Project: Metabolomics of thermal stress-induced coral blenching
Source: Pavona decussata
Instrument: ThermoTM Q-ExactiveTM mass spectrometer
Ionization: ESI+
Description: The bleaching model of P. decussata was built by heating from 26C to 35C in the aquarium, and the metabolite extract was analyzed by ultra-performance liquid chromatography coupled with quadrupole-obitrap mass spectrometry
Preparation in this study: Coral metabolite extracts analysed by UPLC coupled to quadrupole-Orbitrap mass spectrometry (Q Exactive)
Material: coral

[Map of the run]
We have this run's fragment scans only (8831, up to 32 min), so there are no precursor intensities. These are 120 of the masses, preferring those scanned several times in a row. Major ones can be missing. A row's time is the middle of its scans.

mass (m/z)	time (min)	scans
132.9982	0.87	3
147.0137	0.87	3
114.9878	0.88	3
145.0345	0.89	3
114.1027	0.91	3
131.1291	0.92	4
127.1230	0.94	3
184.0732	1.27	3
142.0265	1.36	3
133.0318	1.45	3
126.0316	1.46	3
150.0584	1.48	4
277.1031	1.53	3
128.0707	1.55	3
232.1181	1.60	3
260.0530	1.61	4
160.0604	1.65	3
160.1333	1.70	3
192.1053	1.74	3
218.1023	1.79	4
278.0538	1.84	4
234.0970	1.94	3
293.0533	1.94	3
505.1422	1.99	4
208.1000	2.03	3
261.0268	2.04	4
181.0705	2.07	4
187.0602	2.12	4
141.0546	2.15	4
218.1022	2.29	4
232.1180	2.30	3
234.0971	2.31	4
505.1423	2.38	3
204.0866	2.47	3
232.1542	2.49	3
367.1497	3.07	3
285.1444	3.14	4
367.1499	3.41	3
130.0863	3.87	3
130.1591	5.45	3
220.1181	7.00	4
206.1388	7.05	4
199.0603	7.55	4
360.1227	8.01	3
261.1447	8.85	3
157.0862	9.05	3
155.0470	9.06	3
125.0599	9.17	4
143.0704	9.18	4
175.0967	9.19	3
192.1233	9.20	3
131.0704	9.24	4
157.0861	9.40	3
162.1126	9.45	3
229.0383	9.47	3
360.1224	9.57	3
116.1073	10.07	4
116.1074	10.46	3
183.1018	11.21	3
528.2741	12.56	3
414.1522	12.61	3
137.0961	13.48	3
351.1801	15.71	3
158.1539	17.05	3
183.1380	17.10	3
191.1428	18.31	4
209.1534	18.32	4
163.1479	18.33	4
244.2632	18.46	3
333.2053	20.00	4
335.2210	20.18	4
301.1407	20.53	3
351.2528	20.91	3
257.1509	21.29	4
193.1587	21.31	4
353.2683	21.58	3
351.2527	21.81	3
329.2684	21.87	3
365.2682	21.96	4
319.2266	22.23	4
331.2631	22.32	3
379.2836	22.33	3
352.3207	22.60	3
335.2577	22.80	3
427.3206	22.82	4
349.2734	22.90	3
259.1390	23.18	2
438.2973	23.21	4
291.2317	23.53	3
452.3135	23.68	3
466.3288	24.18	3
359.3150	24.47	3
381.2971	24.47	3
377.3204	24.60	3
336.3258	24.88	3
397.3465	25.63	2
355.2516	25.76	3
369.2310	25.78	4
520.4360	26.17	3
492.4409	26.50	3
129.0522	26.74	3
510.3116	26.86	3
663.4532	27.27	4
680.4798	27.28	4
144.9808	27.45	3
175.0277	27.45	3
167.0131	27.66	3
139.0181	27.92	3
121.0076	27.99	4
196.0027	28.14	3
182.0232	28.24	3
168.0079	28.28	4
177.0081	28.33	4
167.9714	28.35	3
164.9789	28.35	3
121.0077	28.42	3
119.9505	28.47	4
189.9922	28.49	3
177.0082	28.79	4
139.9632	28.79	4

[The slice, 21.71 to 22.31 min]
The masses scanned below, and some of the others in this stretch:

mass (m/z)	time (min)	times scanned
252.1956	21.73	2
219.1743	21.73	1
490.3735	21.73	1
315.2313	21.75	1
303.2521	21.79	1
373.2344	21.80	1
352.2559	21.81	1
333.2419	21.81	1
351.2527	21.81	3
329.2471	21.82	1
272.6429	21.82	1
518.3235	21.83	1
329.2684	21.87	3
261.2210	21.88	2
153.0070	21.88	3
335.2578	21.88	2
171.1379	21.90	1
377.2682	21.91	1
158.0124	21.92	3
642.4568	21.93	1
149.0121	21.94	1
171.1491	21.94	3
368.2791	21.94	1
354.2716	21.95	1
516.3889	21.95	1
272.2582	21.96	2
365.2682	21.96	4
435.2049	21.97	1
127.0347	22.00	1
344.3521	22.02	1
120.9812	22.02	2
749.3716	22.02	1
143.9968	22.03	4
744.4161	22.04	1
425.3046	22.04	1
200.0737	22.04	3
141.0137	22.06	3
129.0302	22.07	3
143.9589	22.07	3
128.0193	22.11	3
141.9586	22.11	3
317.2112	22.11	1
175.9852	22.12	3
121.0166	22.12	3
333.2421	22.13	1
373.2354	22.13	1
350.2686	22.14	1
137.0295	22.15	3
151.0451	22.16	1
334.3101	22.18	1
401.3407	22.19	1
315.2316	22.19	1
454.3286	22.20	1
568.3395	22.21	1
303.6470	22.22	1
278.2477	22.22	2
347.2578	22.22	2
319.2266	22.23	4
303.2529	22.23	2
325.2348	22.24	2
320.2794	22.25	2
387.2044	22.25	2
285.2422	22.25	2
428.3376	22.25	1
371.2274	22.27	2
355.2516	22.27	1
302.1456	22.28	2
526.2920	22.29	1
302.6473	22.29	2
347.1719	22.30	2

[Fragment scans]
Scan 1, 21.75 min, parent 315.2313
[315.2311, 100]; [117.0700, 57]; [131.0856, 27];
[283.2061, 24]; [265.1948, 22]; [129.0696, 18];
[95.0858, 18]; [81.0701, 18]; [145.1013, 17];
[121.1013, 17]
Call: The ion is C21H31O2+. Confidence 1.00.
Peaks:
- 315.2311 C21H31O2+ precursor
- 283.2061 C20H27O+
- 265.1948 C20H25+
- 145.1013 C11H13+
- 131.0856 C10H11+
- 129.0696 C10H9+
- 121.1013 C9H13+
- 117.0700 C9H9+
- 95.0858 C7H11+
- 81.0701 C6H9+

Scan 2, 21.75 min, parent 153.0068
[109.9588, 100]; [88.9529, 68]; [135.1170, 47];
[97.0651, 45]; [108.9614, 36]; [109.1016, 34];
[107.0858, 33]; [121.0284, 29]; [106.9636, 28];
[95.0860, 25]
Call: Formula: undetermined. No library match.

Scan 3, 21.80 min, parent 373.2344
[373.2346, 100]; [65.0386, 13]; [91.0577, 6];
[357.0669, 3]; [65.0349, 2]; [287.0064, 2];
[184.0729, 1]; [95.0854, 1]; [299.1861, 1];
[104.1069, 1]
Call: Tentative composition C21H34NaO4+. This scan alone may not settle the call. Confidence 0.69.
Peaks:
- 373.2346 C21H34NaO4+ precursor
- 95.0854 C7H11+
- 65.0386 C5H5+

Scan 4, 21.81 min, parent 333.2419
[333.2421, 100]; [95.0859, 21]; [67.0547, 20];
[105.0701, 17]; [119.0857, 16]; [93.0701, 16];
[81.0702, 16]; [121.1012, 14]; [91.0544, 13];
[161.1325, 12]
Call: The ion is C21H33O3+. Confidence 0.99.
Peaks:
- 333.2421 C21H33O3+ precursor
- 161.1325 C12H17+
- 121.1012 C9H13+
- 119.0857 C9H11+
- 105.0701 C8H9+
- 95.0859 C7H11+
- 93.0701 C7H9+
- 91.0544 C7H7+
- 81.0702 C6H9+
- 67.0547 C5H7+

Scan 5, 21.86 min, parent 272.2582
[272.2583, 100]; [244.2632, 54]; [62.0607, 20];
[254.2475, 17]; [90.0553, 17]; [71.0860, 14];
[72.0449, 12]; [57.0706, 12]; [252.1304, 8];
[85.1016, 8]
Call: C16H34NO2+; most likely C16H33NO2 as [M+H]+. No structure assigned. Confidence 0.85.
Peaks:
- 272.2583 C16H34NO2+ precursor
- 254.2475 C16H32NO+
- 244.2632 C15H34NO+
- 90.0553 C3H8NO2+
- 85.1016 C6H13+
- 72.0449 C3H6NO+
- 71.0860 C5H11+
- 62.0607 C2H8NO+
- 57.0706 C4H9+

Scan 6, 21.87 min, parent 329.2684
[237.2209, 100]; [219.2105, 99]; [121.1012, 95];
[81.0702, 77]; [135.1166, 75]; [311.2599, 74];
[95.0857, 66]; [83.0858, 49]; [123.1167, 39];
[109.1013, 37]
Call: C19H37O4+; most likely C19H36O4 as [M+H]+. No structure assigned. Confidence 0.96. Class: Glycerolipids.
Peaks:
- 311.2599 C19H35O3+
- 237.2209 C16H29O+
- 219.2105 C16H27+
- 135.1166 C10H15+
- 123.1167 C9H15+
- 121.1012 C9H13+
- 109.1013 C8H13+
- 95.0857 C7H11+
- 83.0858 C6H11+
- 81.0702 C6H9+

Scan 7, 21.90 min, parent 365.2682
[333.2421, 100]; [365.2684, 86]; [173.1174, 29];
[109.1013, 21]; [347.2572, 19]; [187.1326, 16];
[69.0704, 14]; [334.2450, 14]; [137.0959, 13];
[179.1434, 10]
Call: The ion is C22H37O4+. Confidence 0.97.
Peaks:
- 365.2684 C22H37O4+ precursor
- 333.2421 C21H33O3+
- 187.1326 C10H19O3+
- 179.1434 C12H19O+
- 173.1174 C9H17O3+
- 137.0959 C9H13O+
- 109.1013 C8H13+
- 69.0704 C5H9+

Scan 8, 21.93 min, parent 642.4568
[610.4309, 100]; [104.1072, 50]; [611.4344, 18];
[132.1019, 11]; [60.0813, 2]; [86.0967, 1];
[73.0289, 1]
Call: Neutral losses: CH4O to 610.4309. Candidate ion formulas, none certain: C35H64NO9+, score 0.72. Assuming C35H64NO9+: fragment formulas: 610.4309 C34H60NO8+, 132.1019 C6H14NO2+, 104.1072 C5H14NO+. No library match.

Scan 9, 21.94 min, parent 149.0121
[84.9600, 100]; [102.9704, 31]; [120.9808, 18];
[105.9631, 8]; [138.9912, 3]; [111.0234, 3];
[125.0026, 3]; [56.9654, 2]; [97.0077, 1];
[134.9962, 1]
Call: Reads as calcium adduct ion (CaC3H9O4+). Confidence 0.72.

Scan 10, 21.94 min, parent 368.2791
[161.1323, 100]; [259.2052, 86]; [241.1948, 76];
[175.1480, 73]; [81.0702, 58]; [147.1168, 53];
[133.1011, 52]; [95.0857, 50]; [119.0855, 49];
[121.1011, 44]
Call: A weak lead: MG 18:4, C21H34O4, [M+NH4]+. Confidence 0.52.
Peaks:
- 259.2052 C18H27O+
- 241.1948 C18H25+
- 175.1480 C13H19+
- 161.1323 C12H17+
- 147.1168 C11H15+
- 133.1011 C10H13+
- 121.1011 C9H13+
- 119.0855 C9H11+
- 95.0857 C7H11+
- 81.0702 C6H9+

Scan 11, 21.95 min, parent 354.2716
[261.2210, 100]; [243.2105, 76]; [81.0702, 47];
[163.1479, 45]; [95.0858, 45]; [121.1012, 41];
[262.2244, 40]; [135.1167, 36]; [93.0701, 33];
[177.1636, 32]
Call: A weak lead: MG 18:3, C21H36O4, [M+H]+. What was isolated is the M+1 isotope of that ion. Confidence 0.67.

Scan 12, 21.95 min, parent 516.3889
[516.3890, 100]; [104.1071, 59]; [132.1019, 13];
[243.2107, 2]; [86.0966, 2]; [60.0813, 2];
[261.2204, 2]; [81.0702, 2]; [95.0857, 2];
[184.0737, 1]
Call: Tentative composition C28H54NO7+. The call may need more than this one scan. Confidence 0.59.
Peaks:
- 516.3890 C28H54NO7+ precursor
- 243.2107 C18H27+

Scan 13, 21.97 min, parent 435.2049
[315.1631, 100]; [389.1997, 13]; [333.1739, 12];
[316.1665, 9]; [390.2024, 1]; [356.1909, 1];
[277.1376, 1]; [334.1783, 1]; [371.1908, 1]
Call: Neutral losses: CH2O2 to 389.1997. Candidate ion formulas, none certain: C21H31N4O4S+, score 0.14. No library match.

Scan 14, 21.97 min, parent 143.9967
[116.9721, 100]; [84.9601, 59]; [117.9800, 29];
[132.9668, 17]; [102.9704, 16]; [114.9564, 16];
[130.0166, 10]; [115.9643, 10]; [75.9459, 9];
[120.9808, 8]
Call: Likely inorganic or metal-containing ion. Confidence 0.80.

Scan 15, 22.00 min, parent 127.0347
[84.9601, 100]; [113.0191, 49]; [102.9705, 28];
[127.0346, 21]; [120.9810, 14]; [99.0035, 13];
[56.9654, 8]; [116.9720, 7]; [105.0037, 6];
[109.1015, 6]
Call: Neutral losses: C2H4 to 99.0035. Formula: undetermined. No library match.

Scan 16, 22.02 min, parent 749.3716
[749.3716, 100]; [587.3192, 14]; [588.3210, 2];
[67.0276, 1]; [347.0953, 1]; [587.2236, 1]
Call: Tentative composition C37H58NaO14+.
Peaks:
- 749.3716 C37H58NaO14+ precursor
- 587.3192 C31H48NaO9+
- 347.0953 C12H20NaO10+

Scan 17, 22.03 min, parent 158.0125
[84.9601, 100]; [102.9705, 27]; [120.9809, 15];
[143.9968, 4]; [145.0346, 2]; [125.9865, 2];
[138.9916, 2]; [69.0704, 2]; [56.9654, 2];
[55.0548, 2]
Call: Reads as calcium adduct ion (CaC4H8NO3+). Confidence 0.67.

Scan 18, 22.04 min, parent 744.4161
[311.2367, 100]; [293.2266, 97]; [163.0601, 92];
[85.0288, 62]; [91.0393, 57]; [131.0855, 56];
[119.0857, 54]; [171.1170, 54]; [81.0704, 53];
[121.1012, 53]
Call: Tentative composition C37H62NO14+.
Peaks:
- 311.2367 C22H31O+
- 293.2266 C22H29+
- 171.1170 C13H15+
- 163.0601 C6H11O5+
- 131.0855 C10H11+
- 121.1012 C9H13+
- 119.0857 C9H11+
- 91.0393 C3H7O3+
- 85.0288 C4H5O2+
- 81.0704 C6H9+

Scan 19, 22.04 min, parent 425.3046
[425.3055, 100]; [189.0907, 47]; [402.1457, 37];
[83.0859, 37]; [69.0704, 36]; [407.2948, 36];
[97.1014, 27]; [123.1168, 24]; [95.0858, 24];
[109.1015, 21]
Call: Neutral losses: H2O to 407.2948. Small ions: 123.1168 C9H15+, 109.1015 C8H13+, 97.1014 C7H13+, 95.0858 C7H11+, 83.0859 C6H11+, 69.0704 C5H9+. Formula: undetermined. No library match.

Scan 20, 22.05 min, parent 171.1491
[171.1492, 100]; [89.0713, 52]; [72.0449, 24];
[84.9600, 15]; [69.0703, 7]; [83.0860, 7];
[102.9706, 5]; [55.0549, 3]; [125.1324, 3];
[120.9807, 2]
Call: Tentatively 3-Cyclohexyl-1,1-dimethylurea, CN(C)C(=O)NC1CCCCC1 (C9H18N2O, [M+H]+). Confidence 0.62.
Structure candidates for C9H18N2O [M+H]+, most likely first:
- 3-Cyclohexyl-1,1-dimethylurea, CN(C)C(=O)NC1CCCCC1 62%
- something else 38%
Peaks:
- 171.1492 C9H19N2O+ precursor
- 89.0713 C3H9N2O+
- 83.0860 C6H11+
- 72.0449 C3H6NO+
- 69.0703 C5H9+
- 55.0549 C4H7+

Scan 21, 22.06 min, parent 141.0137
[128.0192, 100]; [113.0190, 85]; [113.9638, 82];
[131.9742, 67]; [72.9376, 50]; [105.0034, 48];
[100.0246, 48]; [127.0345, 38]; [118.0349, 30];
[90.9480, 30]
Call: Likely inorganic or metal-containing ion. This scan alone may not settle the call. Confidence 0.78.

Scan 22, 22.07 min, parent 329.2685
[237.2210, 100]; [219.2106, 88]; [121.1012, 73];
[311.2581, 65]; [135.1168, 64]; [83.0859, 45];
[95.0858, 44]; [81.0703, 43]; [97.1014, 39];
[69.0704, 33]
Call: The ion is C19H37O4+. Confidence 1.00.
Peaks:
- 311.2581 C19H35O3+
- 237.2210 C16H29O+
- 219.2106 C16H27+
- 135.1168 C10H15+
- 121.1012 C9H13+
- 97.1014 C7H13+
- 95.0858 C7H11+
- 83.0859 C6H11+
- 81.0703 C6H9+
- 69.0704 C5H9+

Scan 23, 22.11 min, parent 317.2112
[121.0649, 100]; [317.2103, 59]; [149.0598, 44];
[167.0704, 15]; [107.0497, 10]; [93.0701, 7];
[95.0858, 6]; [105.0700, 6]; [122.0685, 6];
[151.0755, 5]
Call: The ion is C20H29O3+. Confidence 0.99.
Peaks:
- 317.2103 C20H29O3+ precursor
- 167.0704 C9H11O3+
- 151.0755 C9H11O2+
- 149.0598 C9H9O2+
- 121.0649 C8H9O+
- 107.0497 C7H7O+
- 105.0700 C8H9+
- 95.0858 C7H11+
- 93.0701 C7H9+

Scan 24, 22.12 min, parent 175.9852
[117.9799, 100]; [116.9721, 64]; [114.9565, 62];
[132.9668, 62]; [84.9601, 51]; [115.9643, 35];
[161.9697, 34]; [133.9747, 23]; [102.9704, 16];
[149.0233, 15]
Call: Likely inorganic or metal-containing ion. Confidence 0.80.

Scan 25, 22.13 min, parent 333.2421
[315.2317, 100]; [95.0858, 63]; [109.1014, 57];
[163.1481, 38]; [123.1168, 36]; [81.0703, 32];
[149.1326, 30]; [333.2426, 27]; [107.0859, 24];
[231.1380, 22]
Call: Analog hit: FA 20:3 | [M+H-H2O]+ | delta +43.9898 | +CO2. That gives C21H33O3+. Most simply a carboxyl group added, position undetermined. The formula is firmer than the structure.
Peaks:
- 333.2426 C21H33O3+ precursor
- 315.2317 C21H31O2+
- 231.1380 C15H19O2+
- 163.1481 C12H19+
- 149.1326 C11H17+
- 123.1168 C9H15+
- 109.1014 C8H13+
- 107.0859 C8H11+
- 95.0858 C7H11+
- 81.0703 C6H9+

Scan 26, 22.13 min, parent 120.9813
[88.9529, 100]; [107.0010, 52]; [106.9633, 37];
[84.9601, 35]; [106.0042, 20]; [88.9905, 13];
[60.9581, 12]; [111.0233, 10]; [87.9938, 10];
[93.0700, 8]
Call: Neutral losses: 2 H2O to 84.9601. Formula: undetermined. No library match.

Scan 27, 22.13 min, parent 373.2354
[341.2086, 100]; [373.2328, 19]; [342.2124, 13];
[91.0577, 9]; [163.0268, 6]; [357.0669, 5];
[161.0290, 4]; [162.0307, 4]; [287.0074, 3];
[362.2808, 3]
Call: C21H34NaO4+; most likely C21H34O4 as [M+Na]+. No structure assigned. Confidence 0.96.
Peaks:
- 373.2328 C21H34NaO4+ precursor
- 341.2086 C20H30NaO3+

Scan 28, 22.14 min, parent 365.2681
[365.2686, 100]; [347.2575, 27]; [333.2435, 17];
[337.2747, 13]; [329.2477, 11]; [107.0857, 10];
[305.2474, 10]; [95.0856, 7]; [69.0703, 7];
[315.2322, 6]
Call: The ion is C22H37O4+. Confidence 0.98.
Peaks:
- 365.2686 C22H37O4+ precursor
- 347.2575 C22H35O3+
- 337.2747 C21H37O3+
- 333.2435 C21H33O3+
- 329.2477 C22H33O2+
- 315.2322 C21H31O2+
- 305.2474 C20H33O2+
- 107.0857 C8H11+
- 95.0856 C7H11+
- 69.0703 C5H9+

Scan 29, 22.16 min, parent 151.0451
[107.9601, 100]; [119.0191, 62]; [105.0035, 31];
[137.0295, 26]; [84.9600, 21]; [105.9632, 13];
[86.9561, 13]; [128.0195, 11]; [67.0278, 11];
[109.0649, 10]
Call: Neutral losses: CH4O to 119.0191, C2H6O to 105.0035. Formula: undetermined. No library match.

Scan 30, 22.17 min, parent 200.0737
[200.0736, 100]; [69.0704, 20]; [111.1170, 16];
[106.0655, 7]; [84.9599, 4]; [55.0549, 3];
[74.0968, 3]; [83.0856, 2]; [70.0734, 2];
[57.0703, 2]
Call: Small ions: 106.0655 C7H8N+, 83.0856 C6H11+, 74.0968 C4H12N+, 69.0704 C5H9+, 57.0703 C4H9+, 55.0549 C4H7+. Formula: undetermined. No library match.

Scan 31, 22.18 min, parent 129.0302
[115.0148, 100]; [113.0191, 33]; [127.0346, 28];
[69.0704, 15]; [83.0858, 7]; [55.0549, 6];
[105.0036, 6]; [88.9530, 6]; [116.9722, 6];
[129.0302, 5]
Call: Formula: undetermined. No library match.

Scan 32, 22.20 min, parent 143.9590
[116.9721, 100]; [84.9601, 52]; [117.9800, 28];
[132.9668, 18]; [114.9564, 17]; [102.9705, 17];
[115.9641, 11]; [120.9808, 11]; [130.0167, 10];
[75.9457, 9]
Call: Likely inorganic or metal-containing ion. Confidence 0.80.

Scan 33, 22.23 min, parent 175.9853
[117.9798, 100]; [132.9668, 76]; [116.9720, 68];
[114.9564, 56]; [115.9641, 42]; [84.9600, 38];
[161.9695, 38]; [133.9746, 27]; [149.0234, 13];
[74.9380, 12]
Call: Likely inorganic or metal-containing ion. Confidence 0.80.

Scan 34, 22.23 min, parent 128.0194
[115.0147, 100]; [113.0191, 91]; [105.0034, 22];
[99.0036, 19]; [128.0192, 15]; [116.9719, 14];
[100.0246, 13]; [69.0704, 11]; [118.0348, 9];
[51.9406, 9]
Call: Neutral losses: CO to 100.0246. Formula: undetermined. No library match.

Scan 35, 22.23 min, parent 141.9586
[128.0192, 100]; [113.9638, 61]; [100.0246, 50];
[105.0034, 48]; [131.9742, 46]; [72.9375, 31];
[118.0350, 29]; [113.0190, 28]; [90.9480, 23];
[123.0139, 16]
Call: Reads as iron adduct ion (FeC3H4NO2+). Confidence 0.93.

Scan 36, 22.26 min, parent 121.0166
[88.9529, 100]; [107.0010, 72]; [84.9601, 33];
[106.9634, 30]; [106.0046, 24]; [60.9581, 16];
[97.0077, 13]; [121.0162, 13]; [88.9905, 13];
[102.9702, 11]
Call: Neutral losses: CH4O to 88.9905. Formula: undetermined. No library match.

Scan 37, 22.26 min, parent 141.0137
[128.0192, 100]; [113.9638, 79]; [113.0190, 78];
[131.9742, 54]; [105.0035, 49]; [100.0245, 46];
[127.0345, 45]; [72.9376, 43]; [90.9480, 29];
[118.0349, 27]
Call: Likely inorganic or metal-containing ion. This scan alone may not settle the call. Confidence 0.78.

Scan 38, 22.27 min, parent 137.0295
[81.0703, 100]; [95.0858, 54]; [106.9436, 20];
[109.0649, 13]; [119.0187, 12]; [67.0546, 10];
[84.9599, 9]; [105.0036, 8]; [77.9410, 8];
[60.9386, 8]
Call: Neutral losses: H2O to 119.0187. Formula: undetermined. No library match.

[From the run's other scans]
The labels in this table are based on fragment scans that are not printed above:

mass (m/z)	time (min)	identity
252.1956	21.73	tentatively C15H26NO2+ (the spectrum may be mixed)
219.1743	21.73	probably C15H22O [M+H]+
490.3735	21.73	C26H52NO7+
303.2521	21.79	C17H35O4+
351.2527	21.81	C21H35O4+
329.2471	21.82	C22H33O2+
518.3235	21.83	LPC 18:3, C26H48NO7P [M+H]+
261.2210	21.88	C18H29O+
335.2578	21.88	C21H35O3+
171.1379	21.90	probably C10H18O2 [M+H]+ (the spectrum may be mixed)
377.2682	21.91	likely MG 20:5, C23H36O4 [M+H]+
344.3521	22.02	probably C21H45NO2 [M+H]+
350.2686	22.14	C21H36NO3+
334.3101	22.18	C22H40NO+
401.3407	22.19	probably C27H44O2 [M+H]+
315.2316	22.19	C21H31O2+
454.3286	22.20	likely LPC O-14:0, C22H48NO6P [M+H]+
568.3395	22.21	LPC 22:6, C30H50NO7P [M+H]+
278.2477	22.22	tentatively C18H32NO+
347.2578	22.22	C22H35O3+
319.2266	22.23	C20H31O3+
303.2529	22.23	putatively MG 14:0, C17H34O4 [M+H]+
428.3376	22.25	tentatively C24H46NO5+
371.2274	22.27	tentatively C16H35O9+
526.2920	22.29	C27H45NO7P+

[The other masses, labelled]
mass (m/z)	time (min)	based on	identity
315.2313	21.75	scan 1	C21H31O2+
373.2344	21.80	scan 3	tentatively C21H34NaO4+
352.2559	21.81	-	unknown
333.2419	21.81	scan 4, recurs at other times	C21H33O3+ (perhaps background, or a peak's tail)
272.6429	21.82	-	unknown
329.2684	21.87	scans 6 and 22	probably C19H36O4 [M+H]+
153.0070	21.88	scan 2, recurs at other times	unknown (perhaps background, or a peak's tail)
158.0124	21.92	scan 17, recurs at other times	probably a calcium adduct ion (perhaps background, or a peak's tail)
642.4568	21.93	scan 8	unknown
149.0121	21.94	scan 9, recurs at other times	probably a calcium adduct ion (perhaps background, or a peak's tail)
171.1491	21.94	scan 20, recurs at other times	tentatively 3-Cyclohexyl-1,1-dimethylurea, C9H18N2O [M+H]+ (perhaps background, or a peak's tail)
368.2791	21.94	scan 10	tentatively MG 18:4, C21H34O4 [M+NH4]+
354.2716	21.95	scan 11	perhaps an isotope peak of C21H37O4+
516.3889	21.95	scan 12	tentatively C28H54NO7+
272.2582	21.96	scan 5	probably C16H33NO2 [M+H]+
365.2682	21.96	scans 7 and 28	C22H37O4+
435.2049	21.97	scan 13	unknown
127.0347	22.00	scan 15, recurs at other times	unknown (perhaps background, or a peak's tail)
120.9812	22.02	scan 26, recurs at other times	unknown (perhaps background, or a peak's tail)
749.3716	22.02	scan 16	tentatively C37H58NaO14+
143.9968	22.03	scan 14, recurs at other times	probably an inorganic or metal-containing ion (perhaps background, or a peak's tail)
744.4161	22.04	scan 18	tentatively C37H62NO14+
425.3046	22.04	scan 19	unknown
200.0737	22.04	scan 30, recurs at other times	unknown (perhaps background, or a peak's tail)
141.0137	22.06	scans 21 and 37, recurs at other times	probably an inorganic or metal-containing ion (perhaps background, or a peak's tail)
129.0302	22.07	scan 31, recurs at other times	unknown (perhaps background, or a peak's tail)
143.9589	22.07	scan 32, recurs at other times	probably an inorganic or metal-containing ion (perhaps background, or a peak's tail)
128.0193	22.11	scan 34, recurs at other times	unknown (perhaps background, or a peak's tail)
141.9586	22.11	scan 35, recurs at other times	probably an iron adduct ion (perhaps background, or a peak's tail)
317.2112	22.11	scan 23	C20H29O3+
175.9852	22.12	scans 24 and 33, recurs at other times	probably an inorganic or metal-containing ion (perhaps background, or a peak's tail)
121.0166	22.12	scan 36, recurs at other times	unknown (perhaps background, or a peak's tail)
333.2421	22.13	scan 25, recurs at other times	C21H33O3+ (perhaps background, or a peak's tail)
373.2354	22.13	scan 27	probably C21H34O4 [M+Na]+
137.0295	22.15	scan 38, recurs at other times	unknown (perhaps background, or a peak's tail)
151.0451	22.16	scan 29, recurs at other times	unknown (perhaps background, or a peak's tail)
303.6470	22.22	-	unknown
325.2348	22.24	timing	probably [M+Na]+ of the molecule that gives 303.2529 (putatively MG 14:0)
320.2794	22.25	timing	probably [M+NH4]+ of the molecule that gives 303.2529 (putatively MG 14:0)
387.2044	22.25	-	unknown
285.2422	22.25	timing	probably [M+H-H2O]+ of the molecule that gives 303.2529 (putatively MG 14:0)
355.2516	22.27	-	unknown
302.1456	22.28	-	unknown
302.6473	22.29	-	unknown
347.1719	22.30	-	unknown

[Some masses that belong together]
- At 22.23 min, 4 masses probably come from one molecule, putatively MG 14:0 (C17H34O4): 303.2529 [M+H]+, 325.2348 [M+Na]+, 320.2794 [M+NH4]+ and 285.2422 [M+H-H2O]+.